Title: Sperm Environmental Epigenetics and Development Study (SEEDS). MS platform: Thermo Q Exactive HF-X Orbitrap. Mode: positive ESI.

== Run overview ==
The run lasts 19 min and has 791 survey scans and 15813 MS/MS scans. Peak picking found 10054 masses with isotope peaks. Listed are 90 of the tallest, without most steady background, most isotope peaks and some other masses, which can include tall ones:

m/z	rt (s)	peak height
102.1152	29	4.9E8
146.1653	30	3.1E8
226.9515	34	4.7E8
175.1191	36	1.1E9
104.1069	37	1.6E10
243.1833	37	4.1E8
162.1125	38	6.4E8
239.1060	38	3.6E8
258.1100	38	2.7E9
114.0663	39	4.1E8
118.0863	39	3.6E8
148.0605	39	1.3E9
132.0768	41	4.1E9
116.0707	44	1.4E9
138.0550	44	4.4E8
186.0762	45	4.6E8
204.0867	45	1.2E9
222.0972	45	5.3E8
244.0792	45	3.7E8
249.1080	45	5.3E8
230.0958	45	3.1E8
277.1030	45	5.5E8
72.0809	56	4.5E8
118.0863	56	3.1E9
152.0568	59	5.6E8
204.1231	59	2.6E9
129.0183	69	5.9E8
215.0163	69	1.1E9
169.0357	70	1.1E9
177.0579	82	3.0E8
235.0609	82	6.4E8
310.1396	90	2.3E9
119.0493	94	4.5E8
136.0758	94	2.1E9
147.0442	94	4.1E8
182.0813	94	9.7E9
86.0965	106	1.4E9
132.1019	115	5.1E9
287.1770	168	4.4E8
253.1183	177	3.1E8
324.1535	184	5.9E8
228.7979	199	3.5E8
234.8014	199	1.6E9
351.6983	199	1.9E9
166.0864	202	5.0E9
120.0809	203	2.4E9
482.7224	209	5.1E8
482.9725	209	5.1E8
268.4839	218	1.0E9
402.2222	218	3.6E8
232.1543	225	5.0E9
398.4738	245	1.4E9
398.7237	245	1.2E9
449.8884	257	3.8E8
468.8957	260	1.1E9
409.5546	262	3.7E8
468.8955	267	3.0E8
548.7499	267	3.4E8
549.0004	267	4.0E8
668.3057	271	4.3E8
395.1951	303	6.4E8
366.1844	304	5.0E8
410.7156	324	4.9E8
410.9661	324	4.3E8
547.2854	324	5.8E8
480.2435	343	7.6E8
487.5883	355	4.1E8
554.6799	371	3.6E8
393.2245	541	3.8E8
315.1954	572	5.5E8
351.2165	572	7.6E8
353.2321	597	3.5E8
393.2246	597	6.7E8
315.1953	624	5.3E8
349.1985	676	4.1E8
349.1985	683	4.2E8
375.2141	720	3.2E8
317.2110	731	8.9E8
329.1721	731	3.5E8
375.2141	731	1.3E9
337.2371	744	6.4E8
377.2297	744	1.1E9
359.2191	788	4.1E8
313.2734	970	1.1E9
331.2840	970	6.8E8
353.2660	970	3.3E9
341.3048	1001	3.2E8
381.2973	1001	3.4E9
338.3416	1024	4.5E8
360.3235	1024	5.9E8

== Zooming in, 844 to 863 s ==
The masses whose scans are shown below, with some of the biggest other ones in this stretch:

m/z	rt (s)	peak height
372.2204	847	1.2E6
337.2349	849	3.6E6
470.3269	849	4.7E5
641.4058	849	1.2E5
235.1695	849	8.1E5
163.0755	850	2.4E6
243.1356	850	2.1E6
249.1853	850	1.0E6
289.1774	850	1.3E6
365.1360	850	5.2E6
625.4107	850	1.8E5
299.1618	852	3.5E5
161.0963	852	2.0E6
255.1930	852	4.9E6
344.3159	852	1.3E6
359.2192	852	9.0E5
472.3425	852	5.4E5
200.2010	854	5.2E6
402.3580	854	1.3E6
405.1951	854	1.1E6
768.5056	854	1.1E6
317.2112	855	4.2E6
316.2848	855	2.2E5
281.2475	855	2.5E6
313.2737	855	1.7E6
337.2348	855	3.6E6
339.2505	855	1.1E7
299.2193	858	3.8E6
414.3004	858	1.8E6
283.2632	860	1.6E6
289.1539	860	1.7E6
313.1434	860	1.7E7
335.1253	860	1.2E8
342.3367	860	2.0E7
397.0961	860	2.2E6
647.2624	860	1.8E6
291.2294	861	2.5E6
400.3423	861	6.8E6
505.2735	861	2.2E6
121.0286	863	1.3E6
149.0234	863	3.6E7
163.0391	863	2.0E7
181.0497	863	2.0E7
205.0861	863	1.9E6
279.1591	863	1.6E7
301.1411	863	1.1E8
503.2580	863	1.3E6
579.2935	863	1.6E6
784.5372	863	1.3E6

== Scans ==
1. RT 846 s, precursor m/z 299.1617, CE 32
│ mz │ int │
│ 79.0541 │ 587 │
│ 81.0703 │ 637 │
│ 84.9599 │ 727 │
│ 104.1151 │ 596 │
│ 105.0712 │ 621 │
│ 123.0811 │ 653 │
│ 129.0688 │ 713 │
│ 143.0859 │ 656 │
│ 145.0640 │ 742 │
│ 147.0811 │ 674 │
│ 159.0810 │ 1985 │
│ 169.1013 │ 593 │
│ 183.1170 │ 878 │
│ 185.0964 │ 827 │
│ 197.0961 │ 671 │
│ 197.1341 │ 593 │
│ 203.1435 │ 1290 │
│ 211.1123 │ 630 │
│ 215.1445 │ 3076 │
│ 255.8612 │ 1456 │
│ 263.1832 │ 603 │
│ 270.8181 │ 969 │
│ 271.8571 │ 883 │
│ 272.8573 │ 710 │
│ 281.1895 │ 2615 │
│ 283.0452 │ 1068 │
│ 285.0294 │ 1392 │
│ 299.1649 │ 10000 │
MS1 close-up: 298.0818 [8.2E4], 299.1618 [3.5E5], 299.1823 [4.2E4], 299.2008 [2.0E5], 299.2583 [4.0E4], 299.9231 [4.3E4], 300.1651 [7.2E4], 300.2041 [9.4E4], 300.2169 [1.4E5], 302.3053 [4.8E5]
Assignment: By mass alone: 143.0859 C11H11+, 123.0811 C8H11O+, 81.0703 C6H9+, 79.0541 C6H7+.

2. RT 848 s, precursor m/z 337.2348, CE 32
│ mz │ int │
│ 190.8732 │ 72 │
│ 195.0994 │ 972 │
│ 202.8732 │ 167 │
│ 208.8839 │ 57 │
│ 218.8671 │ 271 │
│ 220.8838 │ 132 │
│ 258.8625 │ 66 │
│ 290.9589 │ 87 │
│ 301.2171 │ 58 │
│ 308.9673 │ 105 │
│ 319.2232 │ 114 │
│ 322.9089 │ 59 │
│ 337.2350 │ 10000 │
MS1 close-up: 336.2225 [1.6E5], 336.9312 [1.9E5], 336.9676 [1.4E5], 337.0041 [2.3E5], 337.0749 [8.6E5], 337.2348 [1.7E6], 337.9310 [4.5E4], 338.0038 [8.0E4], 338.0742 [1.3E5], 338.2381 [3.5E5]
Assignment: Ion C18H34NaO4+, likely [M+Na]+ of C18H34O4; structure open. Another ion of the same compound would help confirm this.
Peaks: 195.0994 = C9H16NaO3+ loss of C9H18O; 337.2350 = C18H34NaO4+ (precursor)

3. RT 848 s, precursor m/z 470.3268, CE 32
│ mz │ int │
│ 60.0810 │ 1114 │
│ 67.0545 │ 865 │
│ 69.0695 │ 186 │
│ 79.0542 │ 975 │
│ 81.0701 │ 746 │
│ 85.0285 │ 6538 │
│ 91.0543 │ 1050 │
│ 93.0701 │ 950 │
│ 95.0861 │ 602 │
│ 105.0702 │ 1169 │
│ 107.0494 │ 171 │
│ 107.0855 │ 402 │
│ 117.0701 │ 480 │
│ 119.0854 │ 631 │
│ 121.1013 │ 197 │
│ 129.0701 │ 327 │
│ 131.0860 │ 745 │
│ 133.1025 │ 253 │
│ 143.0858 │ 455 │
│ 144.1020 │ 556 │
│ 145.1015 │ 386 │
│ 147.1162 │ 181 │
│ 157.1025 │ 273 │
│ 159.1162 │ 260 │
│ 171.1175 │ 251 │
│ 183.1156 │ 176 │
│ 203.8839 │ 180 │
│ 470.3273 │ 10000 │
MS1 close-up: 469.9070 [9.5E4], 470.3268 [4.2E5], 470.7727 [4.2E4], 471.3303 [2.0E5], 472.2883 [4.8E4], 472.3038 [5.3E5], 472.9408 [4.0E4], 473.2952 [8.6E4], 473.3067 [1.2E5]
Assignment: The ion is C29H44NO4+.
Peaks: 60.0810 = C3H10N+; 67.0545 = C5H7+; 79.0542 = C6H7+; 81.0701 = C6H9+; 85.0285 = C4H5O2+; 91.0543 = C7H7+; 93.0701 = C7H9+; 95.0861 = C7H11+; 105.0702 = C8H9+; 107.0855 = C8H11+; 117.0701 = C9H9+; 119.0854 = C9H11+; 129.0701 = C10H9+; 131.0860 = C10H11+; 143.0858 = C11H11+; 144.1020 = C7H14NO2+; 145.1015 = C11H13+; 470.3273 = C29H44NO4+ (precursor)

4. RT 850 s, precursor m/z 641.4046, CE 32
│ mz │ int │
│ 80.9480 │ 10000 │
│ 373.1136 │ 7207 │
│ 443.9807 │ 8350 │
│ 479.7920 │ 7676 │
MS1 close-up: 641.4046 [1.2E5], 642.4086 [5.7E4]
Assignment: Best ion formula, uncertain: C38H57O8+. Another ion of the same compound would help confirm this. Much of the strong signal is not assigned to this ion.

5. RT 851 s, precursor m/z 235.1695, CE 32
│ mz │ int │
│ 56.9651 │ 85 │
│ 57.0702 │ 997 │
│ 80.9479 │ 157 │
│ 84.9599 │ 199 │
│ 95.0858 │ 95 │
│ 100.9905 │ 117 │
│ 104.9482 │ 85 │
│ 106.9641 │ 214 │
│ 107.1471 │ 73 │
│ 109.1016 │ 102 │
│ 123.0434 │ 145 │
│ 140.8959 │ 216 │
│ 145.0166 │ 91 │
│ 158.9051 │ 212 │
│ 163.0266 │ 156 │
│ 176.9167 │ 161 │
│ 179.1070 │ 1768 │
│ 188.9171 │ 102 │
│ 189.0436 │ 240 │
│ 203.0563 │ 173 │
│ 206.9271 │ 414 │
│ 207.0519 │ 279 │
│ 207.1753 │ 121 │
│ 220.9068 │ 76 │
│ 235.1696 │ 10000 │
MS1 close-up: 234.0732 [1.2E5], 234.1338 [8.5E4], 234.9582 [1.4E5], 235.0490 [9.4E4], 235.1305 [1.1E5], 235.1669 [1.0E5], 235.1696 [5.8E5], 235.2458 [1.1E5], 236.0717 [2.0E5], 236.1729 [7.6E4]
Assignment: The ion is C15H23O2+.
Structure candidates for C15H22O2 [M+H]+, most likely first: Petasol, C=C(C)C1CC2(C)C(=CC1=O)CCC(O)C2C: 0.26; 3,5-Ditert-butyl-4-hydroxybenzaldehyde, CC(C)(C)c1cc(C=O)cc(C(C)(C)C)c1O: 0.12; not listed: 0.62
Peaks: 57.0702 = C4H9+ loss of C11H14O2; 95.0858 = C7H11+ loss of C8H12O2; 109.1016 = C8H13+ loss of C7H10O2; 123.0434 = C7H7O2+ loss of C8H16; 179.1070 = C11H15O2+ loss of C4H8; 207.1753 = C14H23O+ loss of CO; 235.1696 = C15H23O2+ (precursor)

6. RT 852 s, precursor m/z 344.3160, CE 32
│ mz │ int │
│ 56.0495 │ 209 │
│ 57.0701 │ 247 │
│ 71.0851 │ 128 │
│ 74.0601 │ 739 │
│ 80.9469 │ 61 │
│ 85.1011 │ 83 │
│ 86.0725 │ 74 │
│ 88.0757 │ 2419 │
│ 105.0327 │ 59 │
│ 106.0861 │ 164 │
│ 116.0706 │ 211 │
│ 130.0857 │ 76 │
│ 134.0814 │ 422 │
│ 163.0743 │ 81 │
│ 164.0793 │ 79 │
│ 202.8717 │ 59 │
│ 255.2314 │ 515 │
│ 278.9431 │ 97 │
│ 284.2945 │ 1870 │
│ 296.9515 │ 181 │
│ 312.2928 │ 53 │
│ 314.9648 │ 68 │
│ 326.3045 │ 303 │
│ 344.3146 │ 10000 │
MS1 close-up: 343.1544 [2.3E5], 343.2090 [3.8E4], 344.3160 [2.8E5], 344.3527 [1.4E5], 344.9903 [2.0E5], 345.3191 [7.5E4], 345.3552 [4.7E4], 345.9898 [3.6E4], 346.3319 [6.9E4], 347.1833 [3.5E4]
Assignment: Ion C20H42NO3+, likely [M+H]+ of C20H41NO3; structure open. The spectrum may be mixed.
Peaks: 56.0495 = C3H6N+; 57.0701 = C4H9+; 71.0851 = C5H11+; 74.0601 = C3H8NO+; 88.0757 = C4H10NO+; 106.0861 = C4H12NO2+; 116.0706 = C5H10NO2+; 134.0814 = C5H12NO3+; 255.2314 = C16H31O2+ loss of C4H11NO; 284.2945 = C18H38NO+ loss of C2H4O2; 344.3146 = C20H42NO3+ (precursor)

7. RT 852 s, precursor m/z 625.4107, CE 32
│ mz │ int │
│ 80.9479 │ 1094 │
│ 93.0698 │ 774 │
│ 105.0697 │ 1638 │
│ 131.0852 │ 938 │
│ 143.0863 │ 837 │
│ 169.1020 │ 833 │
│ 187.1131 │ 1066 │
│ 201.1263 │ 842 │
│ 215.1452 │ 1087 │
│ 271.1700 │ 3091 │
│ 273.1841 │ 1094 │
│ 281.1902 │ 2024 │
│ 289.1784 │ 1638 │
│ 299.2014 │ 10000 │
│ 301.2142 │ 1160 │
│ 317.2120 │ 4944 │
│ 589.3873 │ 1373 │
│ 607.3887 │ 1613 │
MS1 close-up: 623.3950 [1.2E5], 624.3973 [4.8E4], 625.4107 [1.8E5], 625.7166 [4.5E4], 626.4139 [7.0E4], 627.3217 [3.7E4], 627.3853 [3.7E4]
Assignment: By mass alone: 143.0863 C11H11+, 131.0852 C10H11+, 105.0697 C8H9+, 93.0698 C7H9+.

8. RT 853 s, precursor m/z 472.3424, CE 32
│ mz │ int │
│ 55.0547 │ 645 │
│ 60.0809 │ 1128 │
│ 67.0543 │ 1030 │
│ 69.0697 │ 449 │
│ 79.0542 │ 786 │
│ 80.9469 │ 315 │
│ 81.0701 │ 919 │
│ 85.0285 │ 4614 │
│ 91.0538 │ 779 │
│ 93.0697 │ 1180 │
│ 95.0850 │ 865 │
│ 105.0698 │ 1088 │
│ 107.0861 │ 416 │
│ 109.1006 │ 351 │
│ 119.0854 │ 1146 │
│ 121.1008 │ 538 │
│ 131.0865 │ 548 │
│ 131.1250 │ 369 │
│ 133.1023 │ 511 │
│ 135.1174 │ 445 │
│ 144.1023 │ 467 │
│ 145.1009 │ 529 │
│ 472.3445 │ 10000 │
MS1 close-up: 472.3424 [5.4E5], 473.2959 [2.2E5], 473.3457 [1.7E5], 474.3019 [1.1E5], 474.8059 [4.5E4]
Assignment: The ion is C29H46NO4+. Class: Fatty Acyls.
Peaks: 55.0547 = C4H7+; 60.0809 = C3H10N+; 67.0543 = C5H7+; 69.0697 = C5H9+; 79.0542 = C6H7+; 81.0701 = C6H9+; 85.0285 = C4H5O2+; 91.0538 = C7H7+; 93.0697 = C7H9+; 95.0850 = C7H11+; 105.0698 = C8H9+; 107.0861 = C8H11+; 109.1006 = C8H13+; 119.0854 = C9H11+; 121.1008 = C9H13+; 131.0865 = C10H11+; 133.1023 = C10H13+; 135.1174 = C10H15+; 144.1023 = C7H14NO2+; 145.1009 = C11H13+; 472.3445 = C29H46NO4+ (precursor)

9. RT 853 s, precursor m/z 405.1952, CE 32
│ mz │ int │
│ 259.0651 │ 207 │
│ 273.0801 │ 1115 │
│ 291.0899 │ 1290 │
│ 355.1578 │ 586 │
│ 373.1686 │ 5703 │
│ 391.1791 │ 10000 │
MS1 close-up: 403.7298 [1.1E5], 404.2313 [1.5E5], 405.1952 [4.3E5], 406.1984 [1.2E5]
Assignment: Precursor loses CH4O to 373.1686. Tentative formulas, best first: C19H33O7S+, score 0.22.

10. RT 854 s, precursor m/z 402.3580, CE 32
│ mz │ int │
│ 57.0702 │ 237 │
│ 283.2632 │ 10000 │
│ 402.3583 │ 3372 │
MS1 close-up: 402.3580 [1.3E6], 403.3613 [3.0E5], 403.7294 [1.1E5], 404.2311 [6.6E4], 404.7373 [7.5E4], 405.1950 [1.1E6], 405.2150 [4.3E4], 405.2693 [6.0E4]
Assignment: The ion is C23H48NO4+.
Peaks: 283.2632 = C18H35O2+ loss of C5H13NO2; 402.3583 = C23H48NO4+ (precursor)

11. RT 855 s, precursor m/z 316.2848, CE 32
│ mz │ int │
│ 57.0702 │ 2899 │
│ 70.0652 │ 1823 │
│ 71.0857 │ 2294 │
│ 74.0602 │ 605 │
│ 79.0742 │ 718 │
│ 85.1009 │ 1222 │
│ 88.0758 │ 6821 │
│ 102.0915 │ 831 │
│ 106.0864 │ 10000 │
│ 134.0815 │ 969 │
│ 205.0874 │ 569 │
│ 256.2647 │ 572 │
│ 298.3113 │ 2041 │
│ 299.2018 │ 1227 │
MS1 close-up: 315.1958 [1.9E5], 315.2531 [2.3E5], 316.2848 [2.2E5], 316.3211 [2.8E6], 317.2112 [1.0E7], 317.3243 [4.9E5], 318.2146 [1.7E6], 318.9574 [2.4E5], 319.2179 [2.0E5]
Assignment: The ion is C18H38NO3+.
Structure candidates for C18H37NO3 [M+H]+, most likely first: N,N-bis(2-hydroxyethyl)tetradecanamide, CCCCCCCCCCCCCC(=O)N(CCO)CCO: 0.25; not listed: 0.75
Peaks: 57.0702 = C4H9+; 70.0652 = C4H8N+; 71.0857 = C5H11+; 74.0602 = C3H8NO+; 85.1009 = C6H13+; 88.0758 = C4H10NO+; 102.0915 = C5H12NO+; 106.0864 = C4H12NO2+; 134.0815 = C5H12NO3+ loss of C13H26; 256.2647 = C16H34NO+ loss of C2H4O2

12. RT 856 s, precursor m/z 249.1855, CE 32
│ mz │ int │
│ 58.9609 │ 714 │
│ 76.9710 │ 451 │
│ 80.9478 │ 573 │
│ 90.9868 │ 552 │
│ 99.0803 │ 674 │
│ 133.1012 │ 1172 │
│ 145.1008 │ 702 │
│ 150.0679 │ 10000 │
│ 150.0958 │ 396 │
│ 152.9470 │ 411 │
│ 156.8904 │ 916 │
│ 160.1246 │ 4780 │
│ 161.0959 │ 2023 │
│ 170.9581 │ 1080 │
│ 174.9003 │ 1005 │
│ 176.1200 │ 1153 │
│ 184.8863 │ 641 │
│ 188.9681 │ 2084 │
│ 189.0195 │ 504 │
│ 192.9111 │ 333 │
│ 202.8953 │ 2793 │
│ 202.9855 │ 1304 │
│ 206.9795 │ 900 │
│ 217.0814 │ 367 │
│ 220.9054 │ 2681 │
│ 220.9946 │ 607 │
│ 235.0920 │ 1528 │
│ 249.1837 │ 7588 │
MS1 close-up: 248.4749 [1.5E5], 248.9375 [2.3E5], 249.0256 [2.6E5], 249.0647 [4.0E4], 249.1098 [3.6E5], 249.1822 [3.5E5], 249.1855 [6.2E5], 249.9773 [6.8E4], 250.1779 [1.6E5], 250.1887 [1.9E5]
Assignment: Best ion formula, uncertain: C16H25O2+. A better scan would help confirm this. The spectrum may be mixed.
Peaks: 99.0803 = C6H11O+ loss of C10H14O; 133.1012 = C10H13+ loss of C6H12O2; 145.1008 = C11H13+ loss of C5H12O2; 150.0679 = C9H10O2+•; 160.1246 = C12H16+•; 161.0959 = C11H13O+ loss of C5H12O; 176.1200 = C12H16O+•; 249.1837 = C16H25O2+ (precursor)

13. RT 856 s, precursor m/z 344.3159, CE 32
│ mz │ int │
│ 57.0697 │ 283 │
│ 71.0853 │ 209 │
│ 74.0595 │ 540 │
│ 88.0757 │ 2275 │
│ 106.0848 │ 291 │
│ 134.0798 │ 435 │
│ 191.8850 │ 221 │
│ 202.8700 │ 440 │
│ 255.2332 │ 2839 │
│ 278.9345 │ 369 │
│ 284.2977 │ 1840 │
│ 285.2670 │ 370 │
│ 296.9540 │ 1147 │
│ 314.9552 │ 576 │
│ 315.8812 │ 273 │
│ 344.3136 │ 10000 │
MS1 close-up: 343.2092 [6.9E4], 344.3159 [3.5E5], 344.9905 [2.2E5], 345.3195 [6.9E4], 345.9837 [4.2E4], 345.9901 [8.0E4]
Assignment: By mass alone: 88.0757 C4H10NO+, 71.0853 C5H11+, 57.0697 C4H9+.

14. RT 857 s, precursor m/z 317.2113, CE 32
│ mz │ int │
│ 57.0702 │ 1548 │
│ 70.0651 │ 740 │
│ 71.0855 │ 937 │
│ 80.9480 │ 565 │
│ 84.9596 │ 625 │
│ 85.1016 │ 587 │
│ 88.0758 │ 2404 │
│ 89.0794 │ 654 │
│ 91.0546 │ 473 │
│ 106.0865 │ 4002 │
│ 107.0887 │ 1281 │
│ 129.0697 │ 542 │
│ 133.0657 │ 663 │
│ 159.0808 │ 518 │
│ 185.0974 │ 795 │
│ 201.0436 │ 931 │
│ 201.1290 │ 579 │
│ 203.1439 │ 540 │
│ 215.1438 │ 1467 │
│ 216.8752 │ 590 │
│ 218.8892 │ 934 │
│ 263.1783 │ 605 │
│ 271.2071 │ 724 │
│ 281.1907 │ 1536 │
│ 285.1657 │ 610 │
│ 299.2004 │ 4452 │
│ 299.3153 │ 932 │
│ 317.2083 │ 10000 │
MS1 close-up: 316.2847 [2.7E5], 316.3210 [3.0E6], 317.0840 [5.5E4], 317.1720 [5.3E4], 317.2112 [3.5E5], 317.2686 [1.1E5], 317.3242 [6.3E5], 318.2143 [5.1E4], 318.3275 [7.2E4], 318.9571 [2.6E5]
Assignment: Precursor loses H2O to 299.2004, 2 H2O to 281.1907. By mass alone: 129.0697 C10H9+, 106.0865 C4H12NO2+, 91.0546 C7H7+, 88.0758 C4H10NO+, 85.1016 C6H13+, 71.0855 C5H11+, 70.0651 C4H8N+, 57.0702 C4H9+. Commonly read as 70.0651 (proline immonium), though other structures fit. The spectrum may be mixed.

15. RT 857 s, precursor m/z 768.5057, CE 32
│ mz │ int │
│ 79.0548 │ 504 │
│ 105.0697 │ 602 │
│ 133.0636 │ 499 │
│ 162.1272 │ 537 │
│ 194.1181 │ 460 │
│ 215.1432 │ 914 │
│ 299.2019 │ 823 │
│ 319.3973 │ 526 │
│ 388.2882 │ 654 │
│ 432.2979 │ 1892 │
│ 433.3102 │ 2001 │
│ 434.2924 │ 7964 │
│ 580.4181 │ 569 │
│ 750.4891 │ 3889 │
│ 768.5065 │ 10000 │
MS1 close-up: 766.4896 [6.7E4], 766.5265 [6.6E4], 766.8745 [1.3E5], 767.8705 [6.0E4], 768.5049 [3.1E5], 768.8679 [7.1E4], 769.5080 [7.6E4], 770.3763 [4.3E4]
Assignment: By mass alone: 105.0697 C8H9+, 79.0548 C6H7+.

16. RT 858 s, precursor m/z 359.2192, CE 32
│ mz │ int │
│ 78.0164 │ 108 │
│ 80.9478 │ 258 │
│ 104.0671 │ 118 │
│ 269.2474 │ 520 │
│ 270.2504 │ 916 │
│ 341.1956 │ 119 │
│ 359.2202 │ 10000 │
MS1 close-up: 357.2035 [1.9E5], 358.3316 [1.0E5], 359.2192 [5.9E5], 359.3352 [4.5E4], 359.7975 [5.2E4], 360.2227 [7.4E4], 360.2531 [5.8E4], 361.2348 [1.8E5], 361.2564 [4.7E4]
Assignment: Best ion formula, uncertain: C20H32NaO4+. A better scan would help confirm this.

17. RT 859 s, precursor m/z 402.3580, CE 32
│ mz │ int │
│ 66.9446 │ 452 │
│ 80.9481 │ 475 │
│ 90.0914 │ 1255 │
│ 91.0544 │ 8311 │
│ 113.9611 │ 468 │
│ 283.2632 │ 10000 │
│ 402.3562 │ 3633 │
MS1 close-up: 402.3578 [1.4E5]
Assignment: The ion is C23H48NO4+. A better scan would help confirm this.
Structure candidates, most likely first: 2-hexadecanoyloxyethyl-bis(2-hydroxyethyl)-methylazanium, CCCCCCCCCCCCCCCC(=O)OCC[N+](C)(CCO)CCO as [M]+: 0.36; 2-(2-prop-2-enoxyethoxy)ethyl hexadecanoate, C=CCOCCOCCOC(=O)CCCCCCCCCCCCCCC as [M+NH4]+: 0.04; 2-[2-[2-(methylamino)ethoxy]ethoxy]ethyl hexadecanoate, CCCCCCCCCCCCCCCC(=O)OCCOCCOCCNC as [M+H]+: 0.04; not listed: 0.56
Peaks: 90.0914 = C4H12NO+; 91.0544 = C7H7+; 283.2632 = C18H35O2+ loss of C5H13NO2; 402.3562 = C23H48NO4+ (precursor)

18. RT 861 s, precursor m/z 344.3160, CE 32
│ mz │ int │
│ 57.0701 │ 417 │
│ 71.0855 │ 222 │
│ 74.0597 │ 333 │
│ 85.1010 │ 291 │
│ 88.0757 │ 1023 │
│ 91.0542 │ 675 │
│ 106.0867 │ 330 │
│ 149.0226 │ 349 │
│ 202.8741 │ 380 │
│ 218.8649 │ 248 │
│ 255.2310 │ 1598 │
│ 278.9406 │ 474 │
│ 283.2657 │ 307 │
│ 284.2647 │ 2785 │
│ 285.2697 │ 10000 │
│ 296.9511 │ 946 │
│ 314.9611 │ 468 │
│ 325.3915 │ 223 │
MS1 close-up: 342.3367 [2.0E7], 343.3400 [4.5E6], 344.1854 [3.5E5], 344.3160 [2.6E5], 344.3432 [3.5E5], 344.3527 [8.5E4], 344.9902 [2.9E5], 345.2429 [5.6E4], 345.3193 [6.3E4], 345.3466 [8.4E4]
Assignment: The ion is C20H42NO3+. A better scan would help confirm this. The spectrum may be mixed.

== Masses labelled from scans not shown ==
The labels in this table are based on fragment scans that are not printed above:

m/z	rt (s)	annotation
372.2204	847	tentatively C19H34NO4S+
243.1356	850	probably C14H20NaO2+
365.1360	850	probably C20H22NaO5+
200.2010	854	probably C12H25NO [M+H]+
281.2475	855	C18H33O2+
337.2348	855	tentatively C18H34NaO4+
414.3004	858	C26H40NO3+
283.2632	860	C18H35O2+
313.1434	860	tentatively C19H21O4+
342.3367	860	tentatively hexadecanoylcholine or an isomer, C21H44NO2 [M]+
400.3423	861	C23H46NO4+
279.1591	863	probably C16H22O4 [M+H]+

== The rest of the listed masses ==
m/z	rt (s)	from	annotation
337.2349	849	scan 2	probably C18H34O4 [M+Na]+
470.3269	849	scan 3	C29H44NO4+
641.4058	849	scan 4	tentatively C38H57O8+ (the spectrum may be mixed)
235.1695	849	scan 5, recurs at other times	C15H23O2+ (perhaps background, or a peak's tail)
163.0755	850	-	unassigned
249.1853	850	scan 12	tentatively C16H25O2+ (the spectrum may be mixed)
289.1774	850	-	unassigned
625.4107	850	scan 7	unassigned
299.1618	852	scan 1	unassigned
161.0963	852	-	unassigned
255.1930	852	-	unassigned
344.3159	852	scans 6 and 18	probably C20H41NO3 [M+H]+ (the spectrum may be mixed)
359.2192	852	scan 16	tentatively C20H32NaO4+
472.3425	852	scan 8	C29H46NO4+
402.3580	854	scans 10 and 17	C23H48NO4+
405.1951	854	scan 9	unassigned
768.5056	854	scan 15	unassigned
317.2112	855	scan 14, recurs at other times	unassigned (perhaps background, or a peak's tail)
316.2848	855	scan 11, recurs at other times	C18H38NO3+ (perhaps background, or a peak's tail)
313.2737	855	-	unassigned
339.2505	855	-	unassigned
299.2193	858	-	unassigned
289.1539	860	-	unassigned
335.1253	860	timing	probably [M+Na]+ of the molecule that gives 313.1434 (tentatively C19H20O4)
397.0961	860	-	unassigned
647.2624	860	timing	probably [2M+Na]+ of the molecule that gives 313.1434 (tentatively C19H20O4)
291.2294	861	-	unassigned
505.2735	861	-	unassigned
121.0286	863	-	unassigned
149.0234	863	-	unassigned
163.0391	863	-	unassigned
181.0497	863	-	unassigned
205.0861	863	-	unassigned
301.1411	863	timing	probably [M+Na]+ of the molecule that gives 279.1591 (C16H22O4)
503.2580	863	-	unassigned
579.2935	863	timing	probably [2M+Na]+ of the molecule that gives 279.1591 (C16H22O4)
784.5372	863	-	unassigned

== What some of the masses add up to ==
- At 860 s, 3 masses probably come from one molecule, C19H20O4: 313.1434 [M+H]+, 335.1253 [M+Na]+ and 647.2624 [2M+Na]+.
- At 863 s, 3 masses probably come from one molecule, C16H22O4: 279.1591 [M+H]+, 301.1411 [M+Na]+ and 579.2935 [2M+Na]+.